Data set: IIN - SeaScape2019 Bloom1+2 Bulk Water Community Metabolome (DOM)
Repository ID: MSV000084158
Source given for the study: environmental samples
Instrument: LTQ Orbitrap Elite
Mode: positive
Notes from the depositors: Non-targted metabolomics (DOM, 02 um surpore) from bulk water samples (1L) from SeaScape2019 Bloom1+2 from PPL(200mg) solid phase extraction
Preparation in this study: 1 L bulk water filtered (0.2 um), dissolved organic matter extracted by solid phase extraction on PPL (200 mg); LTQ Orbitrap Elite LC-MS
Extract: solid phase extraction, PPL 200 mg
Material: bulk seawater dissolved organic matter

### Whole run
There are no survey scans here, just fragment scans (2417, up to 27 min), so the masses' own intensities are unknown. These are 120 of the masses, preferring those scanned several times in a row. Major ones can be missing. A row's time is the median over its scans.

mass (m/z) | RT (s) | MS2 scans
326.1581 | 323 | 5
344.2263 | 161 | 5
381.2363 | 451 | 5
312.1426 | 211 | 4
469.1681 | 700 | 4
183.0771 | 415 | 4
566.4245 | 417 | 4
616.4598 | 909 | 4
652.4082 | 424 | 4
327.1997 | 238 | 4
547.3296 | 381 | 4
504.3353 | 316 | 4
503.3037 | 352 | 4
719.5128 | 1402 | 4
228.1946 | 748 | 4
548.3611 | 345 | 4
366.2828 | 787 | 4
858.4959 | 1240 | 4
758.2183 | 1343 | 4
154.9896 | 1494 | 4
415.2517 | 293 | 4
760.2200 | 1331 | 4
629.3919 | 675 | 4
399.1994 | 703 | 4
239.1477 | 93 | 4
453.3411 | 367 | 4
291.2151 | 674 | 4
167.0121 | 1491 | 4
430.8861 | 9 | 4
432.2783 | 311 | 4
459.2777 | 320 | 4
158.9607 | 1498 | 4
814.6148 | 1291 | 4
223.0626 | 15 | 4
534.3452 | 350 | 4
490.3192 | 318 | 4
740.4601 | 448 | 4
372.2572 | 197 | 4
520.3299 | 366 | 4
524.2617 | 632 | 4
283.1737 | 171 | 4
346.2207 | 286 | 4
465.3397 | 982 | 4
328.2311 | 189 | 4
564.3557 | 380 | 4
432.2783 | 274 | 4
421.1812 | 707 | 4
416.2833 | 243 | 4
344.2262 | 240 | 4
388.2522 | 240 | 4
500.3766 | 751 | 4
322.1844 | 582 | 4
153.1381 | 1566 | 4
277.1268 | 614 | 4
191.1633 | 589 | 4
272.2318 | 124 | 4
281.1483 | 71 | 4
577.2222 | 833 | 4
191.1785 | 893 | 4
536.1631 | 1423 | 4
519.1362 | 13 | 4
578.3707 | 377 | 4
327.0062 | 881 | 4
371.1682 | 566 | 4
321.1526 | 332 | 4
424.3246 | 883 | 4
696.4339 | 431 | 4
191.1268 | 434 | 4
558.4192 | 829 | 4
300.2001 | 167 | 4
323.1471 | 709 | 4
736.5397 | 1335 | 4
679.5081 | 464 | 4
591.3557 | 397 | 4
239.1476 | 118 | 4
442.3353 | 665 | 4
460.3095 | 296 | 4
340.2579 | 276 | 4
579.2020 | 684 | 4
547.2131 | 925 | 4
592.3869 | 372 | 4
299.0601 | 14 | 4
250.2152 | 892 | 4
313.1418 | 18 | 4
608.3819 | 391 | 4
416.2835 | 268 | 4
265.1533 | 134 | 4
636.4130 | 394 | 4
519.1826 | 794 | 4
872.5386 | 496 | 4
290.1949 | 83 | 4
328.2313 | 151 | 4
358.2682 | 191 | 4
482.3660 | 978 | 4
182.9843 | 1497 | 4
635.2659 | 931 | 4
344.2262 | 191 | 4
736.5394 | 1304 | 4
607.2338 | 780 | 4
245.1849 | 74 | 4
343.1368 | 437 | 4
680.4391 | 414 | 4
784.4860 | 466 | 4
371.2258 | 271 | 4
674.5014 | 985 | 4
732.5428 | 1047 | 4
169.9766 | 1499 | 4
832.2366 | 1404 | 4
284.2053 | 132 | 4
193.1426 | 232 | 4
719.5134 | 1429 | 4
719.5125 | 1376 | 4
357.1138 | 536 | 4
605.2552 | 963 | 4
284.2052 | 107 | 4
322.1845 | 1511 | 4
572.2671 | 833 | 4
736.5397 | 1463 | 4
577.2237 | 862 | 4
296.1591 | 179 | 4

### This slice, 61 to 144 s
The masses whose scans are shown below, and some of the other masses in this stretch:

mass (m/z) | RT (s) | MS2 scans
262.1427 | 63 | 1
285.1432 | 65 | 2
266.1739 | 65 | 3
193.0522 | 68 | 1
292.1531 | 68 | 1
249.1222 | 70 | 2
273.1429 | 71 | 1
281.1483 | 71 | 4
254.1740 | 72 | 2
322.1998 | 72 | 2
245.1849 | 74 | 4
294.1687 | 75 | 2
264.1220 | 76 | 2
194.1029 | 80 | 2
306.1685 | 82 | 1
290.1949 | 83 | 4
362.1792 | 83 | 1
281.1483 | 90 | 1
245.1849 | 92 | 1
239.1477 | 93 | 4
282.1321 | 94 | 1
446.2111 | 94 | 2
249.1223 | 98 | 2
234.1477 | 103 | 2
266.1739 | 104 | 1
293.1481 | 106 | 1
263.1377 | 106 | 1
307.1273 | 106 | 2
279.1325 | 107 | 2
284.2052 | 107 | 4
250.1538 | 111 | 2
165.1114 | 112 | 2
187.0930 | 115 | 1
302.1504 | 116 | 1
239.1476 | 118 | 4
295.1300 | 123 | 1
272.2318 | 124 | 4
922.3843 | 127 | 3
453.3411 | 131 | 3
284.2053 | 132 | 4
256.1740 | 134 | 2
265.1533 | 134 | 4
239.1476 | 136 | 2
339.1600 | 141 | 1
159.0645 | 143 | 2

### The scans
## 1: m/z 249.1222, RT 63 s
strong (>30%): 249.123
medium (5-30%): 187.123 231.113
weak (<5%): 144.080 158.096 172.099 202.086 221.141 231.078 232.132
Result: Ion C13H17N2O3+, likely [M+H]+ of C13H16N2O3; structure open. (p = 0.71).
Peaks:
249.123: C13H17N2O3+ precursor
231.113: C13H15N2O2+ (loss of H2O)
202.086: C12H12NO2+ (loss of CH5NO)
187.123: C12H15N2+ (loss of CH2O3)
158.096: C11H12N+ (loss of C2H5NO3)

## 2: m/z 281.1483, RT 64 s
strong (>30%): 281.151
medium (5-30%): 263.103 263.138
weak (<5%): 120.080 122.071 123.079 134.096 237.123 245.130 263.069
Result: Neutral losses: H2O to 263.138. Small ions: 134.096 C9H12N+, 122.071 C6H8N3+, 120.080 C8H10N+.

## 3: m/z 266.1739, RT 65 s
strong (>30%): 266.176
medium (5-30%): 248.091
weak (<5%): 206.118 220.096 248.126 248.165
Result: Tentative composition C15H24NO3+.

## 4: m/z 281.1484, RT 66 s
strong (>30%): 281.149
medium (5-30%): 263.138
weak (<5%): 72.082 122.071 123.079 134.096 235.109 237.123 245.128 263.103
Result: Tentative composition C14H21N2O4+. (p = 0.52).
Peaks:
281.149: C14H21N2O4+ precursor
263.138: C14H19N2O3+ (loss of H2O)
245.128: C14H17N2O2+ (loss of 2 H2O)
237.123: C12H17N2O3+ (loss of C2H4O)
134.096: C9H12N+ (loss of C5H9NO4)

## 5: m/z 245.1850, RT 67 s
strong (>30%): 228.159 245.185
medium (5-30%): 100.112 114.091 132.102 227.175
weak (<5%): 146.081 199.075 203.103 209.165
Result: Likely N-(6-aminohexanoyl)-6-aminohexanoic acid, NCCCCCC(=O)NCCCCCC(=O)O (C12H24N2O3, [M+H]+). (p = 0.71). Likely class: Fatty Acyls.
Peaks:
245.185: C12H25N2O3+ precursor
228.159: C12H22NO3+ (loss of NH3)
227.175: C12H23N2O2+ (loss of H2O)
209.165: C12H21N2O+ (loss of 2 H2O)
146.081: C6H12NO3+ (loss of C6H13N)
132.102: C6H14NO2+ (*NCCCCCC(=O)O)
114.091: C6H12NO+ (*C(=O)CCCCCN)
100.112: C6H14N+ (loss of C6H11NO3)
Chance of each structure for C12H24N2O3 [M+H]+:
71% N-(6-aminohexanoyl)-6-aminohexanoic acid, NCCCCCC(=O)NCCCCCC(=O)O
29% not listed

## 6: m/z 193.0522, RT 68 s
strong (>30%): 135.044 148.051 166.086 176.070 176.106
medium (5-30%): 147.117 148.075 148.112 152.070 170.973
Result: Composition C7H13O4S+; not identified further. This scan alone may not settle the call. Some main peaks are unassigned, so the spectrum may be mixed.

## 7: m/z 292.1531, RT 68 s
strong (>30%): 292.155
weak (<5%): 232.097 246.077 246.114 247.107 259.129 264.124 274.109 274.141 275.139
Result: Tentative composition C16H22NO4+.

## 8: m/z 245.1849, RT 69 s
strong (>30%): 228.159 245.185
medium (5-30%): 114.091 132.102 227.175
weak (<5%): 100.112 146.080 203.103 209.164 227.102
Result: Likely N-(6-aminohexanoyl)-6-aminohexanoic acid, NCCCCCC(=O)NCCCCCC(=O)O (C12H24N2O3, [M+H]+). (p = 0.72). Likely class: Fatty Acyls.
Peaks:
245.185: C12H25N2O3+ precursor
228.159: C12H22NO3+ (loss of NH3)
227.175: C12H23N2O2+ (loss of H2O)
209.164: C12H21N2O+ (loss of 2 H2O)
132.102: C6H14NO2+ (*NCCCCCC(=O)O)
114.091: C6H12NO+ (*C(=O)CCCCCN)
100.112: C6H14N+ (loss of C6H11NO3)
Chance of each structure for C12H24N2O3 [M+H]+:
72% N-(6-aminohexanoyl)-6-aminohexanoic acid, NCCCCCC(=O)NCCCCCC(=O)O
28% not listed

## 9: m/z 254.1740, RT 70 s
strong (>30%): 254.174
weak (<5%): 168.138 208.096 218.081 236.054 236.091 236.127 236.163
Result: Neutral losses: H2O to 236.163. Small ions: 168.138 C10H18NO+.

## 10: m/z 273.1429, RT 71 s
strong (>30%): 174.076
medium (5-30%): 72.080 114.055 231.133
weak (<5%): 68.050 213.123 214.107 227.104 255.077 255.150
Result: Composition C12H21N2O5+; not identified further. (p = 0.99).
Peaks:
231.133: C10H19N2O4+ (loss of C2H2O)
174.076: C7H12NO4+ (loss of C5H9NO)
114.055: C5H8NO2+ (loss of C7H13NO3)
72.080: C4H10N+

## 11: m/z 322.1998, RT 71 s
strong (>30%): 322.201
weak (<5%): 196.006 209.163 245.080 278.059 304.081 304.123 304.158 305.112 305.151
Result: Tentative composition C18H28NO4+. This scan alone may not settle the call.

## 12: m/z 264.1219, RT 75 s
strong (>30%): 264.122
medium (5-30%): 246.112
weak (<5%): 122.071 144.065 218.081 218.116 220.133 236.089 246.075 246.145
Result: Ion C14H18NO4+, likely [M+H]+ of C14H17NO4; structure open. (p = 0.70).
Peaks:
264.122: C14H18NO4+ precursor
246.112: C14H16NO3+ (loss of H2O)
220.133: C13H18NO2+ (loss of CO2)
218.116: C13H16NO2+ (loss of CH2O2)
218.081: C12H12NO3+ (loss of C2H6O)
144.065: C6H10NO3+ (loss of C8H8O)

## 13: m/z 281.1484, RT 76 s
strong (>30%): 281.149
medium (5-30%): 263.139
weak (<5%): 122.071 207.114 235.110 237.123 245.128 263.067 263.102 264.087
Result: Tentative composition C14H21N2O4+. This ion alone may not settle the call. (p = 0.90).
Peaks:
281.149: C14H21N2O4+ precursor
263.139: C14H19N2O3+ (loss of H2O)
245.128: C14H17N2O2+ (loss of 2 H2O)
237.123: C12H17N2O3+ (loss of C2H4O)

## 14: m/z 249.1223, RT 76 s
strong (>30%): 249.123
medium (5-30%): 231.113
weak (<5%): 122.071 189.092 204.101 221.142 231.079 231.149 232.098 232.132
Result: Composition C13H17N2O3+; not identified further. This scan alone may not settle the call.

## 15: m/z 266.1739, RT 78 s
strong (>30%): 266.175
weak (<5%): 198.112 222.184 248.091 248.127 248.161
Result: Ion C15H24NO3+, likely [M+H]+ of C15H23NO3; structure open.

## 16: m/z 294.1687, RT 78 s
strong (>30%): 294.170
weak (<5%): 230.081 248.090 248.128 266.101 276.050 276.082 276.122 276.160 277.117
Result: Tentative composition C16H24NO4+. The call may need more than this one scan.

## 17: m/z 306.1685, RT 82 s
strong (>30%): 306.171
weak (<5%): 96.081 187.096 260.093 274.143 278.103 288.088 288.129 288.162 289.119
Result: Tentative composition C17H24NO4+. The call may need more than this one scan.

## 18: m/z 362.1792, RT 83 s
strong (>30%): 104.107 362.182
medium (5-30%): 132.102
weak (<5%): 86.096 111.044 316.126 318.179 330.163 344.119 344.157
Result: Tentative formulas, best first: C16H28NO8+ 0.72. Small ions: 132.102 C6H14NO2+, 104.107 C5H14NO+.

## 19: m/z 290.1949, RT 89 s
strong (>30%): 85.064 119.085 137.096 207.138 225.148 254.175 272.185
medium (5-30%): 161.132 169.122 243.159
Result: Composition C14H28NO5+; not identified further. (p = 0.99).
Peaks:
272.185: C14H26NO4+ (loss of H2O)
254.175: C14H24NO3+ (loss of 2 H2O)
243.159: C13H23O4+ (loss of CH5NO)
225.148: C13H21O3+
207.138: C13H19O2+
169.122: C10H17O2+ (loss of C4H11NO3)
161.132: C12H17+
137.096: C9H13O+
119.085: C9H11+
85.064: C5H9O+

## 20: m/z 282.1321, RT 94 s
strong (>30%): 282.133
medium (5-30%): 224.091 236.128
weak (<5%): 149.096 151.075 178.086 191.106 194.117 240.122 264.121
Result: Ion C14H20NO5+, likely [M+H]+ of C14H19NO5; structure open. (p = 0.92).
Peaks:
282.133: C14H20NO5+ precursor
264.121: C14H18NO4+ (loss of H2O)
240.122: C12H18NO4+ (loss of C2H2O)
236.128: C13H18NO3+ (loss of CH2O2)
224.091: C11H14NO4+ (loss of C3H6O)
194.117: C11H16NO2+ (loss of C3H4O3)
191.106: C12H15O2+ (loss of C2H5NO3)
178.086: C10H12NO2+ (loss of C4H8O3)
151.075: C9H11O2+ (loss of C5H9NO3)
149.096: C10H13O+ (loss of C4H7NO4)
Chance of each structure for C14H19NO5 [M+H]+:
22% CC(=O)C=CC=C(C)C1CNC(C(=O)O)C1CC(=O)O (in silico)
78% not listed

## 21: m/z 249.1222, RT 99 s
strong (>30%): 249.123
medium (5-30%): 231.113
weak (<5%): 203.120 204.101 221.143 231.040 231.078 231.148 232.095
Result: Composition C13H17N2O3+; not identified further. (p = 0.96).
Peaks:
249.123: C13H17N2O3+ precursor
232.095: C13H14NO3+ (loss of NH3)
231.113: C13H15N2O2+ (loss of H2O)

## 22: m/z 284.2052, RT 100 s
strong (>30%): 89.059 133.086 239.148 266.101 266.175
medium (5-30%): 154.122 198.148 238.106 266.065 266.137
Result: Composition C12H30NO6+; not identified further. (p = 0.96). Likely class: Organooxygen compounds.
Peaks:
239.148: C10H23O6+ (loss of C2H7N)
198.148: C11H20NO2+
154.122: C9H16NO+
133.086: C6H13O3+
89.059: C4H9O2+

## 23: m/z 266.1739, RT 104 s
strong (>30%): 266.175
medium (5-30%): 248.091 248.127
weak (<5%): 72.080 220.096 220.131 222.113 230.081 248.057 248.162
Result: Tentative composition C15H24NO3+. The call may need more than this one scan.

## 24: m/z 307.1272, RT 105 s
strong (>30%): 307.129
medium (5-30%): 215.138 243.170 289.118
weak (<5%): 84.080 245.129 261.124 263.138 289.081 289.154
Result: Tentative composition C15H19N2O5+.

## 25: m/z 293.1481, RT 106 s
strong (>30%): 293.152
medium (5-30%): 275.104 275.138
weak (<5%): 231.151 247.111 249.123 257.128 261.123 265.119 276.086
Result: Neutral losses: H2O to 275.138, CH4O to 261.123, 2 H2O to 257.128.

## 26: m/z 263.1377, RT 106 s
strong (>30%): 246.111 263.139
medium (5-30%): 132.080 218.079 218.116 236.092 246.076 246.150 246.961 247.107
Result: Tentative composition C14H19N2O3+. (p = 0.65).
Peaks:
263.139: C14H19N2O3+ precursor
247.107: C13H15N2O3+ (loss of CH4)
246.111: C14H16NO3+ (loss of NH3)
218.116: C13H16NO2+ (loss of CH3NO)
132.080: C9H10N+ (loss of C5H9NO3)

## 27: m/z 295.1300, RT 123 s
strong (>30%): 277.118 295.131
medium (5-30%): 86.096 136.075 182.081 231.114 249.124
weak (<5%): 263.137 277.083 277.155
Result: Neutral losses: CH2O2 + H2O to 231.114. Small ions: 136.075 C8H10NO+, 86.096 C5H12N+.

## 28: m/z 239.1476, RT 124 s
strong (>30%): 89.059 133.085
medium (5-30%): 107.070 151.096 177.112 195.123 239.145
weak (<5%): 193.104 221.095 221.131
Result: Composition C10H23O6+; not identified further. (p = 1.00).
Peaks:
195.123: C8H19O5+ (loss of C2H4O)
177.112: C8H17O4+ (loss of C2H6O2)
151.096: C6H15O4+ (loss of C4H8O2)
133.085: C6H13O3+ (loss of C4H10O3)
107.070: C4H11O3+ (loss of C6H12O3)
89.059: C4H9O2+ (loss of C6H14O4)

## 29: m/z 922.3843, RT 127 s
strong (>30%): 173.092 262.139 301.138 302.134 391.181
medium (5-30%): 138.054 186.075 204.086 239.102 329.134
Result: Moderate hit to (NAG)(anNAM)-AemA, CC(=O)NC1C(OC2C3COC(O3)C(NC(C)=O)C2OC(C)C(=O)NC(C)C(=O)NC(CCC(=O)NC(CCCC(N)C(=O)O)C(=O)NC(C)C(=O)O)C(=O)O)OC(CO)C(O)C1O; C37H59N7O20 as [M+H]+. The formula is firmer than the structure.
Peaks:
391.181: C15H27N4O8+
302.134: C12H20N3O6+
301.138: C13H21N2O6+
262.139: C10H20N3O5+
239.102: C11H15N2O4+
204.086: C8H14NO5+
186.075: C8H12NO4+
173.092: C7H13N2O3+
138.054: C7H8NO2+

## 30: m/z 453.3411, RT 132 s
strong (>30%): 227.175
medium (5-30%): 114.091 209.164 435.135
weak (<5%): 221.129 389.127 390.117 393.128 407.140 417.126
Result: Composition C24H45N4O4+; not identified further. (p = 0.91).
Peaks:
227.175: C12H23N2O2+
209.164: C12H21N2O+
114.091: C6H12NO+

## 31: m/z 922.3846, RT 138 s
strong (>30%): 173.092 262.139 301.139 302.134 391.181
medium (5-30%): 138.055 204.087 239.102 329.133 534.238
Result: C37H59N7O20, [M+H]+: (NAG)(anNAM)-AemA or an isomer (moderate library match). CC(=O)NC1C(OC2C3COC(O3)C(NC(C)=O)C2OC(C)C(=O)NC(C)C(=O)NC(CCC(=O)NC(CCCC(N)C(=O)O)C(=O)NC(C)C(=O)O)C(=O)O)OC(CO)C(O)C1O.
Peaks:
391.181: C15H27N4O8+
329.133: C14H21N2O7+
239.102: C11H15N2O4+
173.092: C7H13N2O3+
138.055: C7H8NO2+

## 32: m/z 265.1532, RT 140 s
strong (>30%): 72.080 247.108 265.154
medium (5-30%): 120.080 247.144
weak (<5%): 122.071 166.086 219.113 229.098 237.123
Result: Ion C14H21N2O3+, likely [M+H]+ of C14H20N2O3; structure open. (p = 0.92). Likely class: Carboxylic acids and derivatives.
Peaks:
265.154: C14H21N2O3+ precursor
247.144: C14H19N2O2+ (loss of H2O)
237.123: C12H17N2O3+ (loss of C2H4)
166.086: C9H12NO2+ (loss of C5H9NO)
120.080: C8H10N+ (loss of C6H11NO3)
72.080: C4H10N+ (loss of C10H11NO3)

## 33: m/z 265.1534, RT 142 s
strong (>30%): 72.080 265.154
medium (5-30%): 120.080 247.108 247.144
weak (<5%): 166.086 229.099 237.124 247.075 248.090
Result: Ion C14H21N2O3+, likely [M+H]+ of C14H20N2O3; structure open. (p = 0.92). Likely class: Carboxylic acids and derivatives.
Peaks:
265.154: C14H21N2O3+ precursor
247.144: C14H19N2O2+ (loss of H2O)
166.086: C9H12NO2+ (loss of C5H9NO)
120.080: C8H10N+ (loss of C6H11NO3)
72.080: C4H10N+ (loss of C10H11NO3)

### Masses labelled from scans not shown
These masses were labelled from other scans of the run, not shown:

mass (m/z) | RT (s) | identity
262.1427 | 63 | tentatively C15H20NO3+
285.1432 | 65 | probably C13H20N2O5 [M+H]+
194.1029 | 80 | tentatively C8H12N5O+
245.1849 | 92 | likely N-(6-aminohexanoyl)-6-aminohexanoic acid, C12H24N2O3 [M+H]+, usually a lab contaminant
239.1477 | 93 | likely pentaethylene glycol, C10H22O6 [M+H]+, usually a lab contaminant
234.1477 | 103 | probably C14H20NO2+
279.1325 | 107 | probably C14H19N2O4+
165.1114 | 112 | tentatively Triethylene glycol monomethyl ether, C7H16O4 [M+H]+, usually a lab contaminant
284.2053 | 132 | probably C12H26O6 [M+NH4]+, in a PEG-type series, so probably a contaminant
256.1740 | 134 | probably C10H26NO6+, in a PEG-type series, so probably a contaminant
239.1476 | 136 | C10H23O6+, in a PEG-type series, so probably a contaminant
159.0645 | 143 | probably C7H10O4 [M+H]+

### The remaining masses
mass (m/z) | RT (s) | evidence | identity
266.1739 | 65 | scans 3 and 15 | probably C15H23NO3 [M+H]+
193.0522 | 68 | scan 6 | probably C7H13O4S+ (the spectrum may be mixed)
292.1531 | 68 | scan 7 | tentatively C16H22NO4+
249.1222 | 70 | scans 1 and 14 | probably C13H16N2O3 [M+H]+
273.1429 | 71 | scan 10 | C12H21N2O5+
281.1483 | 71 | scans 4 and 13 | tentatively C14H21N2O4+
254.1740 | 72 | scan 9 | not assigned
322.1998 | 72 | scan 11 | tentatively C18H28NO4+
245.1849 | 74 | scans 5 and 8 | likely N-(6-aminohexanoyl)-6-aminohexanoic acid, C12H24N2O3 [M+H]+, usually a lab contaminant
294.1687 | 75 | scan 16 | tentatively C16H24NO4+
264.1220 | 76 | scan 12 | probably C14H17NO4 [M+H]+
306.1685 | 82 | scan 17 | tentatively C17H24NO4+
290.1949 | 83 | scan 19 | C14H28NO5+
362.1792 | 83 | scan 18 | not assigned
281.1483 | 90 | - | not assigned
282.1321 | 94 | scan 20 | probably C14H19NO5 [M+H]+
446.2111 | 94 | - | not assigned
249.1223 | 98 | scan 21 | C13H17N2O3+
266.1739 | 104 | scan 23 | tentatively C15H24NO3+
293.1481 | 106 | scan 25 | not assigned
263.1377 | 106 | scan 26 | tentatively C14H19N2O3+
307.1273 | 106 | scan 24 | tentatively C15H19N2O5+
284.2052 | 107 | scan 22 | C12H30NO6+, in a PEG-type series, so probably a contaminant
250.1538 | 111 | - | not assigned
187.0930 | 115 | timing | probably [M+Na]+ of the molecule that gives 165.1114 (tentatively Triethylene glycol monomethyl ether), usually a lab contaminant
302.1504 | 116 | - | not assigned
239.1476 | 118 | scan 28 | C10H23O6+, in a PEG-type series, so probably a contaminant
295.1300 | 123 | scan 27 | not assigned
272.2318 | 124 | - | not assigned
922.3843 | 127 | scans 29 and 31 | tentatively (NAG)(anNAM)-AemA or an isomer, C37H59N7O20 [M+H]+
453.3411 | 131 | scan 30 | C24H45N4O4+
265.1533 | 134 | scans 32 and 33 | probably C14H20N2O3 [M+H]+
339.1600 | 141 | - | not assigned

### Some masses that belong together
- At 112 s, 2 masses probably come from one molecule, tentatively Triethylene glycol monomethyl ether (C7H16O4), usually a lab contaminant: 165.1114 [M+H]+ and 187.0930 [M+Na]+.